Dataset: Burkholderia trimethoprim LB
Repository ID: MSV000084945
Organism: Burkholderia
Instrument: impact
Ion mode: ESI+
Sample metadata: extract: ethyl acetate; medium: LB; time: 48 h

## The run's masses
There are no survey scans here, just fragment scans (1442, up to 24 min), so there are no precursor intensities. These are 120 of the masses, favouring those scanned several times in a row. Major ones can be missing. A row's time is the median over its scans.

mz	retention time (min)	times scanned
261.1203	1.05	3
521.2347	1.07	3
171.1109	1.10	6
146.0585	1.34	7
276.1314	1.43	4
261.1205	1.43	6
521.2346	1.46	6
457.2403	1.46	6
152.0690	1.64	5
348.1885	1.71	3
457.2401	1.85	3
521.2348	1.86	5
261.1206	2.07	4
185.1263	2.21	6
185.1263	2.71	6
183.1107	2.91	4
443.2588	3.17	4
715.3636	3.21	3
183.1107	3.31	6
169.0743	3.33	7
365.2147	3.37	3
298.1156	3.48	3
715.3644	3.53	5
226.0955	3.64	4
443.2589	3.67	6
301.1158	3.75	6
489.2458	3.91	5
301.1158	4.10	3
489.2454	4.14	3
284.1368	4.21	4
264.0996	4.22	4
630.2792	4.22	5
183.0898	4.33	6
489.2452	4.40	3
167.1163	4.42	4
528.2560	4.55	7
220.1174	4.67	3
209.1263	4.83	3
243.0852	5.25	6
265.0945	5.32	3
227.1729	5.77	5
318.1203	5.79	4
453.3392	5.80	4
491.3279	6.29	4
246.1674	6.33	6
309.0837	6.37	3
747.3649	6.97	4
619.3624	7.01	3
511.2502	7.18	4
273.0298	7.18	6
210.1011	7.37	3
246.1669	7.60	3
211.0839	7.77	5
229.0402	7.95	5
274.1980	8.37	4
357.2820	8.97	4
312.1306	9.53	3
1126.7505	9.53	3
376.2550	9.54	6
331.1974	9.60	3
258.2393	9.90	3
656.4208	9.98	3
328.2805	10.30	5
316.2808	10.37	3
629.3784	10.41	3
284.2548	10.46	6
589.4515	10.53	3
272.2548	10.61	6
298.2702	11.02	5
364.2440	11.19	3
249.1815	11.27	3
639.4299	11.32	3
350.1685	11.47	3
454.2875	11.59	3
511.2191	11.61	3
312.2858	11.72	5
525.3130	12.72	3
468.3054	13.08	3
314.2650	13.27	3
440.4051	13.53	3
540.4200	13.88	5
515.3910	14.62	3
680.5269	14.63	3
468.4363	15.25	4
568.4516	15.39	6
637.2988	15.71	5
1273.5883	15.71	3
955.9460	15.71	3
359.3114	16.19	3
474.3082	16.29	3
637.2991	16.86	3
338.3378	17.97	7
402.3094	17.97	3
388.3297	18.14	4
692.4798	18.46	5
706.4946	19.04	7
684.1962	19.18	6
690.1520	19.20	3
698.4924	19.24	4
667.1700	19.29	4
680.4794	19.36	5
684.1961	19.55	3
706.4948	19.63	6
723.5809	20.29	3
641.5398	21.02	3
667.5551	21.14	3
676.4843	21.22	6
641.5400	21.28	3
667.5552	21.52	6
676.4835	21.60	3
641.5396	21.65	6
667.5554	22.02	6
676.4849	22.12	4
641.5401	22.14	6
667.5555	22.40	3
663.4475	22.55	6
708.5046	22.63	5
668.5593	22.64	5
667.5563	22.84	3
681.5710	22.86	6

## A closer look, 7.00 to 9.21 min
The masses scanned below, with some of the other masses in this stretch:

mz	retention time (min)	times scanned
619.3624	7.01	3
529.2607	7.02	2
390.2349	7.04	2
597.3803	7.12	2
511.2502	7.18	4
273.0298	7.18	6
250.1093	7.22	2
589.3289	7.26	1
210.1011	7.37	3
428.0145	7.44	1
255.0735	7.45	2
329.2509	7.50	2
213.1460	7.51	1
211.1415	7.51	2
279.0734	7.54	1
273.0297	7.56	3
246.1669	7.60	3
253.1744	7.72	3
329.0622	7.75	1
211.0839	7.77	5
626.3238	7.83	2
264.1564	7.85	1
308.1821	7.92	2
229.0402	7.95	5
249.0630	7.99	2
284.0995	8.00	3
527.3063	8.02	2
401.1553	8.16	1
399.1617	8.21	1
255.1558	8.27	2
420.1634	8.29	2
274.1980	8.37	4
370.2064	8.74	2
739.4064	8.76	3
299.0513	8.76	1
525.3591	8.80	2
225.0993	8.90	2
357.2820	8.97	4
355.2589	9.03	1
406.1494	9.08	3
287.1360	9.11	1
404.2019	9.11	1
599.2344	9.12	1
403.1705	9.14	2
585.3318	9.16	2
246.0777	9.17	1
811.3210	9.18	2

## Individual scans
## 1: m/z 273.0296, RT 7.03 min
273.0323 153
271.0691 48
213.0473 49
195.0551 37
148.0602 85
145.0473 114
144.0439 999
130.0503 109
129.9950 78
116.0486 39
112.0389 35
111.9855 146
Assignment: [M+H]+ of C13H8N2O3S, probably Indolokine A5, O=C(O)c1csc(C(=O)c2c[nH]c3ccccc23)n1.
Peak assignments: m/z 111.9855 C4H2NOS+; m/z 129.9950 C4H4NO2S+ (*c1nc(C(=O)O)cs1); m/z 144.0439 C9H6NO+ (*C(=O)c1c[nH]c2ccccc12); m/z 273.0323 C13H9N2O3S+ (precursor)
Chance of each structure for C13H8N2O3S [M+H]+: 0.73 Indolokine A5, O=C(O)c1csc(C(=O)c2c[nH]c3ccccc23)n1; 0.03 1H-indole-3-carbonyl 1,3-thiazole-4-carboxylate, O=C(OC(=O)c1c[nH]c2ccccc12)c1cscn1; 0.24 something else

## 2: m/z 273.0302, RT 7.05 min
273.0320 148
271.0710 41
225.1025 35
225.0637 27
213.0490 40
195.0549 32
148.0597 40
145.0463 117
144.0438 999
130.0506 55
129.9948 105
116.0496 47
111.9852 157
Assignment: [M+H]+ of C13H8N2O3S, probably Indolokine A5, O=C(O)c1csc(C(=O)c2c[nH]c3ccccc23)n1.
Peak assignments: m/z 111.9852 C4H2NOS+; m/z 116.0496 C8H6N+ (*c1c[nH]c2ccccc12); m/z 129.9948 C4H4NO2S+ (*c1nc(C(=O)O)cs1); m/z 144.0438 C9H6NO+ (*C(=O)c1c[nH]c2ccccc12); m/z 273.0320 C13H9N2O3S+ (precursor)
Chance of each structure for C13H8N2O3S [M+H]+: 0.73 Indolokine A5, O=C(O)c1csc(C(=O)c2c[nH]c3ccccc23)n1; 0.03 1H-indole-3-carbonyl 1,3-thiazole-4-carboxylate, O=C(OC(=O)c1c[nH]c2ccccc12)c1cscn1; 0.24 something else

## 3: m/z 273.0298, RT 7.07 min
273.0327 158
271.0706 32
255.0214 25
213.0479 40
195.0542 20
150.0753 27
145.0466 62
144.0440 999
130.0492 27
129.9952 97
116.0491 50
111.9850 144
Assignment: [M+H]+ of C13H8N2O3S, probably Indolokine A5, O=C(O)c1csc(C(=O)c2c[nH]c3ccccc23)n1.
Peak assignments: m/z 111.9850 C4H2NOS+; m/z 116.0491 C8H6N+ (*c1c[nH]c2ccccc12); m/z 129.9952 C4H4NO2S+ (*c1nc(C(=O)O)cs1); m/z 144.0440 C9H6NO+ (*C(=O)c1c[nH]c2ccccc12); m/z 273.0327 C13H9N2O3S+ (precursor)
Chance of each structure for C13H8N2O3S [M+H]+: 0.74 Indolokine A5, O=C(O)c1csc(C(=O)c2c[nH]c3ccccc23)n1; 0.03 1H-indole-3-carbonyl 1,3-thiazole-4-carboxylate, O=C(OC(=O)c1c[nH]c2ccccc12)c1cscn1; 0.23 something else

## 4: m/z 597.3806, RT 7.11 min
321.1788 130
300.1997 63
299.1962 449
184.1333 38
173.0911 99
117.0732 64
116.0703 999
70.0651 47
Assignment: Tentative composition C29H51N6O7+. What was isolated is the M+2 isotope of that ion.

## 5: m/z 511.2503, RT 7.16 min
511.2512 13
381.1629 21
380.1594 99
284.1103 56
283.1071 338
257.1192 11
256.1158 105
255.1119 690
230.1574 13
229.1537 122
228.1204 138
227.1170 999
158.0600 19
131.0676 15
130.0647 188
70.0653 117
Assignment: C27H35N4O6+; most likely C27H34N4O6 as [M+H]+. No structure assigned.
Peak assignments: m/z 70.0653 C4H8N+; m/z 130.0647 C9H8N+; m/z 227.1170 C14H15N2O+; m/z 229.1537 C11H21N2O3+; m/z 255.1119 C15H15N2O2+; m/z 283.1071 C16H15N2O3+; m/z 380.1594 C21H22N3O4+; m/z 511.2512 C27H35N4O6+ (precursor)

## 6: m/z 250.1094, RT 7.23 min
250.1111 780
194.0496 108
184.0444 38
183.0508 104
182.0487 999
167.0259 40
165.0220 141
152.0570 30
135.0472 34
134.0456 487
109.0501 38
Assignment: C11H16N5S+; most likely C11H15N5S as [M+H]+. No structure assigned.
Peak assignments: m/z 134.0456 C5H4N5+; m/z 165.0220 C6H5N4S+; m/z 182.0487 C6H8N5S+; m/z 194.0496 C7H8N5S+; m/z 250.1111 C11H16N5S+ (precursor)
Chance of each structure for C11H15N5S [M+H]+: 0.34 N-(3-methylbut-2-enyl)-2-methylsulfanyl-7H-purin-6-amine, CSc1nc(NCC=C(C)C)c2[nH]cnc2n1; 0.66 something else

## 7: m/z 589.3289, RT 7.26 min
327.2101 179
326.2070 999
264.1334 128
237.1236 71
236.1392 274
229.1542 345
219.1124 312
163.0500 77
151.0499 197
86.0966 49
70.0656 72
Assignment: C29H45N6O7+; most likely C29H44N6O7 as [M+H]+. No structure assigned.
Peak assignments: m/z 70.0656 C4H8N+; m/z 86.0966 C5H12N+; m/z 151.0499 C7H7N2O2+; m/z 163.0500 C8H7N2O2+; m/z 219.1124 C12H15N2O2+; m/z 229.1542 C11H21N2O3+; m/z 236.1392 C12H18N3O2+; m/z 237.1236 C12H17N2O3+; m/z 264.1334 C13H18N3O3+; m/z 326.2070 C16H28N3O4+

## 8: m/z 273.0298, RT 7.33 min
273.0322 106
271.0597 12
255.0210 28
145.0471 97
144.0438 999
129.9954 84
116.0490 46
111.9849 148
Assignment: [M+H]+ of C13H8N2O3S, probably Indolokine A5, O=C(O)c1csc(C(=O)c2c[nH]c3ccccc23)n1.
Peak assignments: m/z 111.9849 C4H2NOS+; m/z 116.0490 C8H6N+ (*c1c[nH]c2ccccc12); m/z 129.9954 C4H4NO2S+ (*c1nc(C(=O)O)cs1); m/z 144.0438 C9H6NO+ (*C(=O)c1c[nH]c2ccccc12); m/z 273.0322 C13H9N2O3S+ (precursor)
Chance of each structure for C13H8N2O3S [M+H]+: 0.74 Indolokine A5, O=C(O)c1csc(C(=O)c2c[nH]c3ccccc23)n1; 0.03 1H-indole-3-carbonyl 1,3-thiazole-4-carboxylate, O=C(OC(=O)c1c[nH]c2ccccc12)c1cscn1; 0.23 something else

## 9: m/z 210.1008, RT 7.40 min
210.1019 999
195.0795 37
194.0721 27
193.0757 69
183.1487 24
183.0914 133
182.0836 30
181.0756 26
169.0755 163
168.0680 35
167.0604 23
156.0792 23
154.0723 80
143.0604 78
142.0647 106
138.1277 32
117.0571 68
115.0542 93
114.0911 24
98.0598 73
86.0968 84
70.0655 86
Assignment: The ion is C13H12N3+.
Peak assignments: m/z 115.0542 C9H7+; m/z 142.0647 C10H8N+; m/z 143.0604 C9H7N2+; m/z 167.0604 C11H7N2+; m/z 169.0755 C11H9N2+; m/z 181.0756 C12H9N2+; m/z 183.0914 C12H11N2+; m/z 193.0757 C13H9N2+; m/z 194.0721 C12H8N3+; m/z 210.1019 C13H12N3+ (precursor)

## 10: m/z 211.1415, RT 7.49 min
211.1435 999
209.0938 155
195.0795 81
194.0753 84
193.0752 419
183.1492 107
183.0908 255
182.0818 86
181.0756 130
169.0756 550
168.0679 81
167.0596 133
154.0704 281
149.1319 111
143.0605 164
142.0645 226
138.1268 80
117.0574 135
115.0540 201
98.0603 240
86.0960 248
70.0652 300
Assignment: The ion is C11H19N2O2+.

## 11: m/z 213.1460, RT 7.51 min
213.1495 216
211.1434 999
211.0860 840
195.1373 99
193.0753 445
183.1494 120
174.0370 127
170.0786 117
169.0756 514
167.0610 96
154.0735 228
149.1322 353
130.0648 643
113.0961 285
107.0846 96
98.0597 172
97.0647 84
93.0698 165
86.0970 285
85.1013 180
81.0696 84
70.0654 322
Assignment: Losses from the precursor: C3H9N to 154.0735. By mass alone: 85.1013 C6H13+.

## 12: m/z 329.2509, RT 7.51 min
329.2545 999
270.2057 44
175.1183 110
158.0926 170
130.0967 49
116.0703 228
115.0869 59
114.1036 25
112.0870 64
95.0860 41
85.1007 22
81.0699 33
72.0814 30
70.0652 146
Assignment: C16H33N4O3+; most likely C16H32N4O3 as [M+H]+. No structure assigned. Likely class: Carboxylic acids and derivatives.
Peak assignments: m/z 70.0652 C4H8N+; m/z 72.0814 C4H10N+; m/z 81.0699 C6H9+; m/z 85.1007 C6H13+; m/z 95.0860 C7H11+; m/z 112.0870 C5H10N3+; m/z 115.0869 C5H11N2O+; m/z 116.0703 C5H10NO2+; m/z 130.0967 C5H12N3O+; m/z 158.0926 C6H12N3O2+; m/z 175.1183 C6H15N4O2+; m/z 270.2057 C15H28NO3+; m/z 329.2545 C16H33N4O3+ (precursor)

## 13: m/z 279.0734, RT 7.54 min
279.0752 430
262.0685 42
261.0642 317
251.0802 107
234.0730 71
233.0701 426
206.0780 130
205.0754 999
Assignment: C16H11N2O3+; most likely C16H10N2O3 as [M+H]+. No structure assigned.
Peak assignments: m/z 205.0754 C14H9N2+; m/z 233.0701 C15H9N2O+; m/z 251.0802 C15H11N2O2+; m/z 261.0642 C16H9N2O2+; m/z 279.0752 C16H11N2O3+ (precursor)
Chance of each structure for C16H10N2O3 [M+H]+: 0.34 1-(furan-3-yl)-9H-pyrido[3,4-b]indole-3-carboxylic acid, O=C(O)c1cc2c([nH]c3ccccc32)c(-c2ccoc2)n1; 0.08 Dehydroxymethylflazine, O=C(O)c1cc2c([nH]c3ccccc32)c(-c2ccco2)n1; 0.05 11-oxo-5,10-dihydroindolo[3,2-b]quinoline-9-carboxylic acid, O=C(O)c1cccc2c1[nH]c1c(=O)c3ccccc3[nH]c12; 0.04 O=C(O)c1ccnc2cc(-c3cc4ccccc4o3)[nH]c12; 0.49 something else

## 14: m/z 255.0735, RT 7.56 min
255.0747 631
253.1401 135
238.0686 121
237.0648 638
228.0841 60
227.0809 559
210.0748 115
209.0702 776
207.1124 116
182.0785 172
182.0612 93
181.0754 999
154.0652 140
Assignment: C14H11N2O3+; most likely C14H10N2O3 as [M+H]+. No structure assigned.
Peak assignments: m/z 154.0652 C11H8N+; m/z 181.0754 C12H9N2+; m/z 182.0612 C12H8NO+; m/z 209.0702 C13H9N2O+; m/z 227.0809 C13H11N2O2+; m/z 237.0648 C14H9N2O2+; m/z 255.0747 C14H11N2O3+ (precursor)
Chance of each structure for C14H10N2O3 [M+H]+: 0.15 9H-Pyrido(3,4-b)indole-3-carboxylic acid, 1-acetyl-, CC(=O)c1nc(C(=O)O)cc2c1[nH]c1ccccc12; 0.10 O=C(O)c1cc2c([nH]c3ccccc32)c(C=CO)n1 (in silico); 0.75 something else

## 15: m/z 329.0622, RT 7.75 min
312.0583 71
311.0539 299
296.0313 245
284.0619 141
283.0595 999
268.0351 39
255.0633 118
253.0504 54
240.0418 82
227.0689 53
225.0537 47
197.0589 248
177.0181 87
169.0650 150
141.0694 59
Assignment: Tentative composition C17H13O7+. This scan alone may not settle the call.
Peak assignments: m/z 141.0694 C11H9+; m/z 169.0650 C12H9O+; m/z 177.0181 C9H5O4+; m/z 197.0589 C13H9O2+; m/z 225.0537 C14H9O3+; m/z 227.0689 C14H11O3+; m/z 253.0504 C15H9O4+; m/z 255.0633 C15H11O4+; m/z 283.0595 C16H11O5+; m/z 311.0539 C17H11O6+

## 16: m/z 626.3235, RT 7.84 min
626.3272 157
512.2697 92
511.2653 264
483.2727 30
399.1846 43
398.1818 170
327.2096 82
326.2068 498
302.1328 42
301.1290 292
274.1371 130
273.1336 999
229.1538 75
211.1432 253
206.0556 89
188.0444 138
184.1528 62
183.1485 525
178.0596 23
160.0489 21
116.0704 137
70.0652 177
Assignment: C31H44N7O7+; most likely C31H43N7O7 as [M+H]+. No structure assigned.
Peak assignments: m/z 70.0652 C4H8N+; m/z 116.0704 C5H10NO2+; m/z 183.1485 C10H19N2O+; m/z 188.0444 C9H6N3O2+; m/z 206.0556 C9H8N3O3+; m/z 211.1432 C11H19N2O2+; m/z 229.1538 C11H21N2O3+; m/z 398.1818 C20H24N5O4+; m/z 626.3272 C31H44N7O7+ (precursor)

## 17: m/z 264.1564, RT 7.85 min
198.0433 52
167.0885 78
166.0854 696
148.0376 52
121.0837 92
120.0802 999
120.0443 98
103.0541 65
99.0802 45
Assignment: [M+H]+ of C15H21NO3; best candidate, uncertain: Phe-C6:0, CCCCCC(=O)NC(Cc1ccccc1)C(=O)O. Likely class: Carboxylic acids and derivatives.
Peak assignments: m/z 99.0802 C6H11O+; m/z 103.0541 C8H7+; m/z 120.0443 C7H6NO+; m/z 120.0802 C8H10N+; m/z 148.0376 C8H6NO2+; m/z 166.0854 C9H12NO2+
Chance of each structure for C15H21NO3 [M+H]+: 0.65 Phe-C6:0, CCCCCC(=O)NC(Cc1ccccc1)C(=O)O; 0.07 2-(4-methylpentanoylamino)-3-phenylpropanoic acid, CC(C)CCC(=O)NC(Cc1ccccc1)C(=O)O; 0.28 something else

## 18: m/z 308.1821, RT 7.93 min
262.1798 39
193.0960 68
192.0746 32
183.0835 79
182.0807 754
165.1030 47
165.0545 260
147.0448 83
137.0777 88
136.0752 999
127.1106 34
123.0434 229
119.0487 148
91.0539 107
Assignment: [M+H]+ of C17H25NO4; best candidate, uncertain: Tyr-C8:0, CCCCCCCC(=O)NC(Cc1ccc(O)cc1)C(=O)O.
Peak assignments: m/z 91.0539 C7H7+; m/z 119.0487 C8H7O+; m/z 123.0434 C7H7O2+; m/z 136.0752 C8H10NO+; m/z 147.0448 C9H7O2+; m/z 165.0545 C9H9O3+; m/z 182.0807 C9H12NO3+
Chance of each structure for C17H25NO4 [M+H]+: 0.65 Tyr-C8:0, CCCCCCCC(=O)NC(Cc1ccc(O)cc1)C(=O)O; 0.35 something else

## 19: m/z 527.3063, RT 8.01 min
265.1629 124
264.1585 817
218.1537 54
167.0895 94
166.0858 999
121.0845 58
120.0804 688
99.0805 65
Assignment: The ion is C30H43N2O6+. Likely class: Carboxylic acids and derivatives.
Peak assignments: m/z 99.0805 C6H11O+; m/z 120.0804 C8H10N+; m/z 166.0858 C9H12NO2+; m/z 218.1537 C14H20NO+; m/z 264.1585 C15H22NO3+

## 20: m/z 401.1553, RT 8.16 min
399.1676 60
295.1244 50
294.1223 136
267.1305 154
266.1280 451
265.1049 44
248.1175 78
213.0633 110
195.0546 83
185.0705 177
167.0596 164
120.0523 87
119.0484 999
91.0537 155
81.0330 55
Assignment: Ranked ion formulas (unconfirmed): C17H25N2O9+ 0.16.

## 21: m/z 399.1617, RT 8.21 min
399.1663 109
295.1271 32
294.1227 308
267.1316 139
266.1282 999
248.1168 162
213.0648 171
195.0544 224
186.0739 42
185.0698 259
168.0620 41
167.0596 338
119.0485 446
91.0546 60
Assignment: C20H23N4O5+; most likely C20H22N4O5 as [M+H]+. No structure assigned.
Peak assignments: m/z 91.0546 C7H7+; m/z 119.0485 C8H7O+; m/z 167.0596 C11H7N2+; m/z 185.0698 C11H9N2O+; m/z 195.0544 C12H7N2O+; m/z 213.0648 C12H9N2O2+; m/z 248.1168 C16H14N3+; m/z 266.1282 C16H16N3O+; m/z 294.1227 C17H16N3O2+; m/z 399.1663 C20H23N4O5+ (precursor)
Chance of each structure for C20H22N4O5 [M+H]+: 0.20 CC(C)C(NC(=O)c1cc2c(cn1)[nH]c1ccccc12)C(=O)NC(CO)C(=O)O (in silico); 0.80 something else

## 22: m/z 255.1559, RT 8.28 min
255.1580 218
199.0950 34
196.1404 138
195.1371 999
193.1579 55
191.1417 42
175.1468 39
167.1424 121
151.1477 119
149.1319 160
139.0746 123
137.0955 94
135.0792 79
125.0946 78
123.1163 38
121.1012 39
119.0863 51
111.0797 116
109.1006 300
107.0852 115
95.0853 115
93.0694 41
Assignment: The ion is C14H23O4+.
Peak assignments: m/z 93.0694 C7H9+; m/z 95.0853 C7H11+; m/z 107.0852 C8H11+; m/z 109.1006 C8H13+; m/z 111.0797 C7H11O+; m/z 119.0863 C9H11+; m/z 125.0946 C8H13O+; m/z 135.0792 C9H11O+; m/z 137.0955 C9H13O+; m/z 139.0746 C8H11O2+; m/z 149.1319 C11H17+; m/z 151.1477 C11H19+; m/z 167.1424 C11H19O+; m/z 191.1417 C13H19O+; m/z 193.1579 C13H21O+; m/z 195.1371 C12H19O2+; m/z 255.1580 C14H23O4+ (precursor)

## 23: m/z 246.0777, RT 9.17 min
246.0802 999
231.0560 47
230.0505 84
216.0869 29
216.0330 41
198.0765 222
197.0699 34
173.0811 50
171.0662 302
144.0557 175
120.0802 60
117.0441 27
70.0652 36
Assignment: C11H12N5S+; most likely C11H11N5S as [M+H]+. No structure assigned.
Peak assignments: m/z 70.0652 C4H8N+; m/z 117.0441 C7H5N2+; m/z 120.0802 C8H10N+; m/z 144.0557 C8H6N3+; m/z 171.0662 C9H7N4+; m/z 173.0811 C9H9N4+; m/z 198.0765 C10H8N5+; m/z 216.0330 C9H6N5S+; m/z 230.0505 C10H8N5S+; m/z 246.0802 C11H12N5S+ (precursor)

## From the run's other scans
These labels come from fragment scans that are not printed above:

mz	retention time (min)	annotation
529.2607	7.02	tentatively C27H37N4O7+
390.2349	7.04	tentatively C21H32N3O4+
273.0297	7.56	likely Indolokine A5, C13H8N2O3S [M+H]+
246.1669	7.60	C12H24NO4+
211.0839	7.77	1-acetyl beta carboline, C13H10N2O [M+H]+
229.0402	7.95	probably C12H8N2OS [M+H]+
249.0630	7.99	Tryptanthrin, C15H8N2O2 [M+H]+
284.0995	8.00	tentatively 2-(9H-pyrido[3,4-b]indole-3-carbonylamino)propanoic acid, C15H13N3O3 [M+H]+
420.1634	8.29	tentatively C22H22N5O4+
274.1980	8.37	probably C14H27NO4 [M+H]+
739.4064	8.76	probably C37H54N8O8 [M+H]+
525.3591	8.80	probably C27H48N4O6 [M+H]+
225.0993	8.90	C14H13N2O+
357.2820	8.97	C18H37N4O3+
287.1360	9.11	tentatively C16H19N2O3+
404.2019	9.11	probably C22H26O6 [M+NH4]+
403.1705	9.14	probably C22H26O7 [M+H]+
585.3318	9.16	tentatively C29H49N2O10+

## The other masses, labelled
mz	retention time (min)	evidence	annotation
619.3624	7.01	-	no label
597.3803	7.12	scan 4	perhaps an isotope peak of C29H51N6O7+
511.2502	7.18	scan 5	probably C27H34N4O6 [M+H]+
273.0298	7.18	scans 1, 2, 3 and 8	likely Indolokine A5, C13H8N2O3S [M+H]+
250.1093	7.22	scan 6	probably C11H15N5S [M+H]+
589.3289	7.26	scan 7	probably C29H44N6O7 [M+H]+
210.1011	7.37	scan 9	C13H12N3+
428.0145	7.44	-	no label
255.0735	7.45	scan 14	probably C14H10N2O3 [M+H]+
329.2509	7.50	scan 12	probably C16H32N4O3 [M+H]+
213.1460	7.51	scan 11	no label
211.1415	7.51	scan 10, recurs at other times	probably C11H19N2O2+ (perhaps background, or a peak's tail)
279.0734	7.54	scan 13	probably C16H10N2O3 [M+H]+
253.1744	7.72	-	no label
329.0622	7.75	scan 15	tentatively C17H13O7+
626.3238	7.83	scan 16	probably C31H43N7O7 [M+H]+
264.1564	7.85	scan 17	tentatively Phe-C6:0, C15H21NO3 [M+H]+
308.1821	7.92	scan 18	tentatively Tyr-C8:0, C17H25NO4 [M+H]+
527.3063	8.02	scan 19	C30H43N2O6+
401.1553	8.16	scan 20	no label
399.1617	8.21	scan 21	probably C20H22N4O5 [M+H]+
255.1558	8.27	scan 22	C14H23O4+
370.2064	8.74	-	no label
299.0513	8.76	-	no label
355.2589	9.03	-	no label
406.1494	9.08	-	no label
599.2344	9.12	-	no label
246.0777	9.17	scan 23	probably C11H11N5S [M+H]+
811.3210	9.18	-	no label